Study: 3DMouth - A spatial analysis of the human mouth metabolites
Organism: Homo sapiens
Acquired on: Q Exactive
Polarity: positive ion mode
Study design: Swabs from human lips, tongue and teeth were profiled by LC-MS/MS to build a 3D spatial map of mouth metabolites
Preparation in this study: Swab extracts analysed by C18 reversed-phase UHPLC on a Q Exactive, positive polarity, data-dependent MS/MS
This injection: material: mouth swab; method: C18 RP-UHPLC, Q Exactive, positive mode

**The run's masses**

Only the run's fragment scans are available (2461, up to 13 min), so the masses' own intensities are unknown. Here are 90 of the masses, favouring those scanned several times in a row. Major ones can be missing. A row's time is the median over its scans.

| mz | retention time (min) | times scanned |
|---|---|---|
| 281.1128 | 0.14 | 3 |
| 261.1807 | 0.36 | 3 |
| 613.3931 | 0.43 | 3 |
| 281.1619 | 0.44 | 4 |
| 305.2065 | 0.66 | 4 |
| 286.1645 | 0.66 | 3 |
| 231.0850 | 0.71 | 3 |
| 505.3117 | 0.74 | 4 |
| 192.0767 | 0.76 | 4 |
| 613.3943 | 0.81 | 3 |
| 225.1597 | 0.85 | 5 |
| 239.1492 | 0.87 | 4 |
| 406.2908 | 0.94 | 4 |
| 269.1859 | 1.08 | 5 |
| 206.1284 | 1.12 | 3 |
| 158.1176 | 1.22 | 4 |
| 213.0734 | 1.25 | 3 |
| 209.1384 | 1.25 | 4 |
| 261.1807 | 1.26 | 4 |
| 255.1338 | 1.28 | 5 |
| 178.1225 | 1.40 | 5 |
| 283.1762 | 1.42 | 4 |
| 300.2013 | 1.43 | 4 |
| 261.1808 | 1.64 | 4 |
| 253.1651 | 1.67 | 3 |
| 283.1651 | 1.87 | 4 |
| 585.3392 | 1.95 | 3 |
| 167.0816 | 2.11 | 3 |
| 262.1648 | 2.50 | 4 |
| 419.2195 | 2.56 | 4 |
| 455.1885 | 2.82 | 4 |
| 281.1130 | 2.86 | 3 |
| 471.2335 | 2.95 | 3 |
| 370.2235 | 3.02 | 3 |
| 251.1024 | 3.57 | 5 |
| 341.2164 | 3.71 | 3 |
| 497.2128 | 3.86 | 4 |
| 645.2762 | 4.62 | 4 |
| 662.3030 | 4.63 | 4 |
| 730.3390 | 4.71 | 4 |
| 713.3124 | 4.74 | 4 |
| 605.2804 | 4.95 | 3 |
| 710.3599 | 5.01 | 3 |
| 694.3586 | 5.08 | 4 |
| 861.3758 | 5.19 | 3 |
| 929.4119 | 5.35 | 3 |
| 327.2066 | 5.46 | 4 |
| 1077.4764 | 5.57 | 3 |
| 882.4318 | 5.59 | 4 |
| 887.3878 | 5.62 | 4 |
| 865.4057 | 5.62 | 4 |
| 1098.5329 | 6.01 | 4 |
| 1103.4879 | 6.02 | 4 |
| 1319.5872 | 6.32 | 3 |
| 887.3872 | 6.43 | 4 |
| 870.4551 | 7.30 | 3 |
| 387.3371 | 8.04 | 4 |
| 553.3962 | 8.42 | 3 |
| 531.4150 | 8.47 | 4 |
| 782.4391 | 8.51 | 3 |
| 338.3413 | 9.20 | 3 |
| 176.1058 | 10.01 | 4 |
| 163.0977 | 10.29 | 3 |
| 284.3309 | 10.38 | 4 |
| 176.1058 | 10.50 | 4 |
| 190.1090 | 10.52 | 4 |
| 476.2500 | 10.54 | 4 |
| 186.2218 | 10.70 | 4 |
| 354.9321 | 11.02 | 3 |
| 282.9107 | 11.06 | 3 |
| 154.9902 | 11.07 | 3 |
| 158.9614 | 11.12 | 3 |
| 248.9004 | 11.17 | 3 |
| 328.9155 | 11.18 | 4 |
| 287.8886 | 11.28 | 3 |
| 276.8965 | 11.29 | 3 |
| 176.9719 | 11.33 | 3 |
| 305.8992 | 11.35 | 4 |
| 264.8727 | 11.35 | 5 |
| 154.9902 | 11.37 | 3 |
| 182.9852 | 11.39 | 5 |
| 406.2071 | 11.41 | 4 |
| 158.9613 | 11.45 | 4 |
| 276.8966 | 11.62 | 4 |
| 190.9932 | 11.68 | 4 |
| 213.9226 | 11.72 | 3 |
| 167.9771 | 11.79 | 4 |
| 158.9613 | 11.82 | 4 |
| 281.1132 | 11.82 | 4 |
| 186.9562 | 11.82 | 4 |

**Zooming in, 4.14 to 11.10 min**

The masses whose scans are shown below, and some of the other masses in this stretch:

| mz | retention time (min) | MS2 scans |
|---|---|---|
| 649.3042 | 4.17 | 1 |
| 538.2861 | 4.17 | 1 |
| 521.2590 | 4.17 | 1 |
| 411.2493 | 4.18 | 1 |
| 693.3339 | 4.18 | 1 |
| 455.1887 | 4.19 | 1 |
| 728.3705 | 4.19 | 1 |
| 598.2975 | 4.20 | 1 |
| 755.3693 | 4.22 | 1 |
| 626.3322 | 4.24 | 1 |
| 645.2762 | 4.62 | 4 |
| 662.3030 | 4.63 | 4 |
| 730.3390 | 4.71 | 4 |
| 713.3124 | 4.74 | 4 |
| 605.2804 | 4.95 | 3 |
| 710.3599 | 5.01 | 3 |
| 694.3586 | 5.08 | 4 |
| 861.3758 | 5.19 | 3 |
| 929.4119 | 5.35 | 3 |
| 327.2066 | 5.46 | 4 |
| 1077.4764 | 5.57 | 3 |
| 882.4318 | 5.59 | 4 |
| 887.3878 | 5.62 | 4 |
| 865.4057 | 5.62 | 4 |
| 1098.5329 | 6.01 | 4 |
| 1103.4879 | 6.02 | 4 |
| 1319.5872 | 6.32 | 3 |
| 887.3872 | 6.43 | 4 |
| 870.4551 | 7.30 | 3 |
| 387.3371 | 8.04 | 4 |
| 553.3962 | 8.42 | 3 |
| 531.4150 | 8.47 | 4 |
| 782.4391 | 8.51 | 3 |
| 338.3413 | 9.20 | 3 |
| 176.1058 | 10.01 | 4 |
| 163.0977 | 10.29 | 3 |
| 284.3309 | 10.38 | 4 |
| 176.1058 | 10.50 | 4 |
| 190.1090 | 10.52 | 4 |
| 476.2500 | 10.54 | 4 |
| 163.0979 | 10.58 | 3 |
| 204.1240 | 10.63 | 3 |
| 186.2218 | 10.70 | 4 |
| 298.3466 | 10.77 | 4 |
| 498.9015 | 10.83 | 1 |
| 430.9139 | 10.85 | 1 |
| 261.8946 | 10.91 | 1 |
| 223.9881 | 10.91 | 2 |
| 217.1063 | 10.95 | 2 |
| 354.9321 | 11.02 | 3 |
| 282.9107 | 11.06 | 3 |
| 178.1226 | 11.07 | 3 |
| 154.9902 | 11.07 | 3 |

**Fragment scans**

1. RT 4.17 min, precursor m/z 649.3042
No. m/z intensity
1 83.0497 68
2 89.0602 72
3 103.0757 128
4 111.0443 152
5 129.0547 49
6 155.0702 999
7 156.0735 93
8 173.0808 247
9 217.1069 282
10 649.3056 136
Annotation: Ion formula probably C30H49O15+. Estimated probability 0.66.
Annotated peaks: 649.3056 = C30H49O15+ (precursor) | 217.1069 = C10H17O5+ | 173.0808 = C8H13O4+ | 129.0547 = C6H9O3+ | 111.0443 = C6H7O2+ | 103.0757 = C5H11O2+ | 89.0602 = C4H9O2+ | 83.0497 = C5H7O+
Chance of each structure for C30H48O15 [M+H]+: O=C1CCCCC(=O)OCCOCCOC(=O)CCCCC(=O)OCCOCCOC(=O)CCCCC(=O)OCCOCCO1 (in silico) 0.22 | something else 0.78

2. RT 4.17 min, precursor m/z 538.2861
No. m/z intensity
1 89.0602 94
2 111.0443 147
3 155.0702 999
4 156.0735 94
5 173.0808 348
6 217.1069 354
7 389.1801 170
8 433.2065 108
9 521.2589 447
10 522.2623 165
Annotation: Ion C24H44NO12+, likely [M+NH4]+ of C24H40O12; structure open. Estimated probability 0.88.
Annotated peaks: 521.2589 = C24H41O12+ | 433.2065 = C20H33O10+ | 389.1801 = C18H29O9+ | 217.1069 = C10H17O5+ | 173.0808 = C8H13O4+ | 111.0443 = C6H7O2+ | 89.0602 = C4H9O2+

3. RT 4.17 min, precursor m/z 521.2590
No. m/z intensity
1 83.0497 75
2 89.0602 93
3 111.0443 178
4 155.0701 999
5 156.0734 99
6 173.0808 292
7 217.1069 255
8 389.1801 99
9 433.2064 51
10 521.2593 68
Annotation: Elutes with scan 2, and the two masses fit one molecule, C24H40O12, as [M+NH4]+ there and [M+H]+ here. The ion is then C24H41O12+.
Annotated peaks: 521.2593 = C24H41O12+ (precursor) | 433.2064 = C20H33O10+ | 389.1801 = C18H29O9+ | 217.1069 = C10H17O5+ | 173.0808 = C8H13O4+ | 111.0443 = C6H7O2+ | 89.0602 = C4H9O2+ | 83.0497 = C5H7O+

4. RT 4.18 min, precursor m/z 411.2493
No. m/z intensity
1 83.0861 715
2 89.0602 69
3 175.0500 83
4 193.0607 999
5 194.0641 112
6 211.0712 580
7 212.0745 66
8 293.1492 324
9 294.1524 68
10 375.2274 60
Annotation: Ranked ion formulas (unconfirmed): C21H35N2O6+, score 0.64. The first would be C21H34N2O6 as [M+H]+. Assuming C21H35N2O6+: assigned product ions: 375.2274 C21H31N2O4+, 293.1492 C15H21N2O4+, 211.0712 C9H11N2O4+, 193.0607 C9H9N2O3+, 175.0500 C9H7N2O2+, 83.0861 C6H11+.

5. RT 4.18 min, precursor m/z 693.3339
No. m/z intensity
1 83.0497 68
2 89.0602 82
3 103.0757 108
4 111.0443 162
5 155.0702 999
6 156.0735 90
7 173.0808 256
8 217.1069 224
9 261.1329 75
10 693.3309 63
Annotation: Ion C32H53O16+, likely [M+H]+ of C32H52O16; structure open. Estimated probability 0.76.
Annotated peaks: 693.3309 = C32H53O16+ (precursor) | 261.1329 = C12H21O6+ | 217.1069 = C10H17O5+ | 173.0808 = C8H13O4+ | 111.0443 = C6H7O2+ | 103.0757 = C5H11O2+ | 89.0602 = C4H9O2+ | 83.0497 = C5H7O+

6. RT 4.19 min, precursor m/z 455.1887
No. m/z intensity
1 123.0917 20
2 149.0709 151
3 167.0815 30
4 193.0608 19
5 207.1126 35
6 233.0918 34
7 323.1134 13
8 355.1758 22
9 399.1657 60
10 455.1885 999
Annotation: The ion is C20H32NaO10+. Another ion of the same compound would help confirm this.

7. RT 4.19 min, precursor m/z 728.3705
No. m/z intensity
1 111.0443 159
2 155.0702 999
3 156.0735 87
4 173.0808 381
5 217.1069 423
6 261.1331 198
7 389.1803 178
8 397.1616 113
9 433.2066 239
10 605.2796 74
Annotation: Ion formula probably C32H58NO17+. Estimated probability 0.56.
Annotated peaks: 433.2066 = C20H33O10+ | 389.1803 = C18H29O9+ | 261.1331 = C12H21O6+ | 217.1069 = C10H17O5+ | 173.0808 = C8H13O4+ | 111.0443 = C6H7O2+
Chance of each structure for C32H54O17 [M+NH4]+: O=C(CCCCC(=O)OCCOCCOC(=O)CCCCC(=O)OCCOCCOC(=O)CCCCC(=O)OCCOCCO)OCCO (in silico) 0.19 | something else 0.81

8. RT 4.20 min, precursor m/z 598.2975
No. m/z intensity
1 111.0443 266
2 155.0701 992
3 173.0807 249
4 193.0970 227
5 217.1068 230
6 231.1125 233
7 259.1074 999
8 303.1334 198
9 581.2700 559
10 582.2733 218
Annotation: Ion formula probably C28H44N3O11+. Estimated probability 0.67.
Annotated peaks: 581.2700 = C28H41N2O11+ | 303.1334 = C16H19N2O4+ | 259.1074 = C14H15N2O3+ | 231.1125 = C13H15N2O2+ | 217.1068 = C10H17O5+ | 193.0970 = C10H13N2O2+ | 173.0807 = C8H13O4+ | 111.0443 = C6H7O2+

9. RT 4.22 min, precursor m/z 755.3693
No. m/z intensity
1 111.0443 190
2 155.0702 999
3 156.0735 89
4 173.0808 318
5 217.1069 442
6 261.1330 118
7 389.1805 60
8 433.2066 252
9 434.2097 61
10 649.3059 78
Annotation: Ion C34H59O18+, likely [M+H]+ of C34H58O18; structure open. Estimated probability 0.72.
Annotated peaks: 649.3059 = C30H49O15+ | 433.2066 = C20H33O10+ | 389.1805 = C18H29O9+ | 261.1330 = C12H21O6+ | 217.1069 = C10H17O5+ | 173.0808 = C8H13O4+ | 111.0443 = C6H7O2+

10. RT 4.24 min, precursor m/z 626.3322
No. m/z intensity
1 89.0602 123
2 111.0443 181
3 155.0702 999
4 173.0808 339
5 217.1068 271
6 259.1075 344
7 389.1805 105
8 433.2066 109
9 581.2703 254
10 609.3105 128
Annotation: Mass differences fit NH3 to 609.3105, C2H7N to 581.2703. Fragments with one fitting formula: 89.0602 C4H9O2+.

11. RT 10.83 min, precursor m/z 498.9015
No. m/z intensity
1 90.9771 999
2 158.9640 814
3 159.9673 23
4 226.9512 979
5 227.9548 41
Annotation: Reads as salt cluster ion. Estimated probability 0.96.

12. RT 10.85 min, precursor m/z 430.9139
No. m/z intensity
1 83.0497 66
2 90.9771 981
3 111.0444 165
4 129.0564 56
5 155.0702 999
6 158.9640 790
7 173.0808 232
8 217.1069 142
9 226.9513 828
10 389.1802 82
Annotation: Reads as salt cluster ion. Estimated probability 0.83.

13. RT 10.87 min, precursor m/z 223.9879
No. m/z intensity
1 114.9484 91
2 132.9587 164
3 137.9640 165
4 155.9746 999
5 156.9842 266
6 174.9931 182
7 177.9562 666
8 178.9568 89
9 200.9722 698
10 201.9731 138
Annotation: Reads as inorganic or metal-containing ion. Estimated probability 0.80.

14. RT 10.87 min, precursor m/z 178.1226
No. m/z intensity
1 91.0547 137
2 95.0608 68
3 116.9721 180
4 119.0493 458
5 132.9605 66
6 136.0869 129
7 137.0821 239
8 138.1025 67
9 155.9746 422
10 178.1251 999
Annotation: Mass differences fit C3H9N to 119.0493. Fragments with one fitting formula: 91.0547 C7H7+. Commonly read as 91.0547 (benzyl or tropylium), though other structures fit.

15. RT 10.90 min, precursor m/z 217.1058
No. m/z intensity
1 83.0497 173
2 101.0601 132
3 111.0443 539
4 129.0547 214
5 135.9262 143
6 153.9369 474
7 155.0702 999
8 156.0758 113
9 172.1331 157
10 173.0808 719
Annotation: No confident match or formula.

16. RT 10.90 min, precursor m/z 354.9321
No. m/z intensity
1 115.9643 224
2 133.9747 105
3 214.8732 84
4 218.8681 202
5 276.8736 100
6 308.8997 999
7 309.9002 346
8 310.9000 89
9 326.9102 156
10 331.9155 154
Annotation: Reads as inorganic or metal-containing ion. Estimated probability 0.80.

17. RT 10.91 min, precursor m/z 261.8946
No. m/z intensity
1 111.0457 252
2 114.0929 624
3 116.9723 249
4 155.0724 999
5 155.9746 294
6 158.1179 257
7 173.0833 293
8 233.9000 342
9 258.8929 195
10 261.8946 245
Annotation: Reads as inorganic or metal-containing ion. This scan alone may not settle the call. Estimated probability 0.78.

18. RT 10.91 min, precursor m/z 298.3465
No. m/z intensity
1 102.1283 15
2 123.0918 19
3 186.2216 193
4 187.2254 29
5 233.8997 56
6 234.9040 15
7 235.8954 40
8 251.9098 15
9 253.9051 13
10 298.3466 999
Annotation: Ion formula probably C20H44N+. Estimated probability 0.84.
Annotated peaks: 298.3466 = C20H44N+ (precursor) | 186.2216 = C12H28N+ | 102.1283 = C6H16N+

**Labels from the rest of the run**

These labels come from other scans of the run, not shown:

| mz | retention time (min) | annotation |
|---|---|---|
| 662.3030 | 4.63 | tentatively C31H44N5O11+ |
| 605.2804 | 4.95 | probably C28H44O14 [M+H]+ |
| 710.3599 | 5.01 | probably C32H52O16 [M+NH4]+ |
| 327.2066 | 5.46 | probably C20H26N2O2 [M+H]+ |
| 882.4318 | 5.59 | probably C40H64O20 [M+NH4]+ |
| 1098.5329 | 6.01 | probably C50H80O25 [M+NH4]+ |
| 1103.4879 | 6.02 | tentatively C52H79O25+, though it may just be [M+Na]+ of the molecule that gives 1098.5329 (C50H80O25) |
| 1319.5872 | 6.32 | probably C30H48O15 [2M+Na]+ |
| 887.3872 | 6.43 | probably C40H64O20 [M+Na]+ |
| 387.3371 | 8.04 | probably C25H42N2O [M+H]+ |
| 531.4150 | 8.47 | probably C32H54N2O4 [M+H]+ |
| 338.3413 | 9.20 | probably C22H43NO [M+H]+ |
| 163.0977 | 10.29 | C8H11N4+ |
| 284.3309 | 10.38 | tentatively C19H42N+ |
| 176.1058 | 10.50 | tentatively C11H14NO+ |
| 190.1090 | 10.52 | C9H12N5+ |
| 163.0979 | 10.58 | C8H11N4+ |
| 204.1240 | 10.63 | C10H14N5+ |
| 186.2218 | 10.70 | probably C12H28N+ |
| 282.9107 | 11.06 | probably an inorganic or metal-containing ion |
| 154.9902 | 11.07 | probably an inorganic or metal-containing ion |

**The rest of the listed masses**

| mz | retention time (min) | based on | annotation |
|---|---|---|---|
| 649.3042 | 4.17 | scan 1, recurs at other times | tentatively C30H49O15+ (perhaps background, or a peak's tail) |
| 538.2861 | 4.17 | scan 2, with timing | probably [M+NH4]+ of the molecule that gives 521.2590 (C24H40O12) |
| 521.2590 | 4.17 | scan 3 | probably C24H40O12 [M+H]+ |
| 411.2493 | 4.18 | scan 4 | unknown |
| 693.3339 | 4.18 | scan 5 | probably C32H52O16 [M+H]+ |
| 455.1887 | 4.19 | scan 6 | probably C20H32NaO10+ |
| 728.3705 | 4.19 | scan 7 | tentatively C32H58NO17+ |
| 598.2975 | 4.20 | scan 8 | tentatively C28H44N3O11+ |
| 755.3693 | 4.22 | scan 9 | probably C34H58O18 [M+H]+ |
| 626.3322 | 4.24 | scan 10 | unknown |
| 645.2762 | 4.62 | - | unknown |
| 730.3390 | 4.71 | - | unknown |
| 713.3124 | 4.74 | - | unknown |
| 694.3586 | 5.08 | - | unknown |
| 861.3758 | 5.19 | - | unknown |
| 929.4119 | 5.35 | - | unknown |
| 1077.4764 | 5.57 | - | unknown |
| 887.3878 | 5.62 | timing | probably [M+Na]+ of the molecule that gives 882.4318 (C40H64O20) |
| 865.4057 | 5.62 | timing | probably [M+H]+ of the molecule that gives 882.4318 (C40H64O20) |
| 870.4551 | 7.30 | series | probably an ethoxylated polymer, one of a series 44.026 Da apart in neutral mass |
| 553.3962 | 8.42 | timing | probably [M+Na]+ of the molecule that gives 531.4150 (C32H54N2O4) |
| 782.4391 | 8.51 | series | probably an ethoxylated polymer, one of a series 44.026 Da apart in neutral mass |
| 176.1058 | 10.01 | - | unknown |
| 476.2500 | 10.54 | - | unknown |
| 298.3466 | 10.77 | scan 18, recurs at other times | tentatively C20H44N+ (perhaps background, or a peak's tail) |
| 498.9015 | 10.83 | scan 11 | probably a salt cluster ion |
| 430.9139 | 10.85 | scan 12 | probably a salt cluster ion |
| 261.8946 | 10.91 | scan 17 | probably an inorganic or metal-containing ion |
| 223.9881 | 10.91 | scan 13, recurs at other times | probably an inorganic or metal-containing ion (perhaps background, or a peak's tail) |
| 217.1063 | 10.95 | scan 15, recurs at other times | unknown (perhaps background, or a peak's tail) |
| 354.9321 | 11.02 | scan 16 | probably an inorganic or metal-containing ion |
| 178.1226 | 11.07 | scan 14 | unknown |

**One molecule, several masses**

- At 4.17 min, 2 masses probably come from one molecule, C24H40O12: 521.2590 [M+H]+ and 538.2861 [M+NH4]+.
- At 5.59 min, 3 masses probably come from one molecule, C40H64O20: 882.4318 [M+NH4]+, 865.4057 [M+H]+ and 887.3878 [M+Na]+.
- At 8.47 min, 2 masses probably come from one molecule, C32H54N2O4: 531.4150 [M+H]+ and 553.3962 [M+Na]+.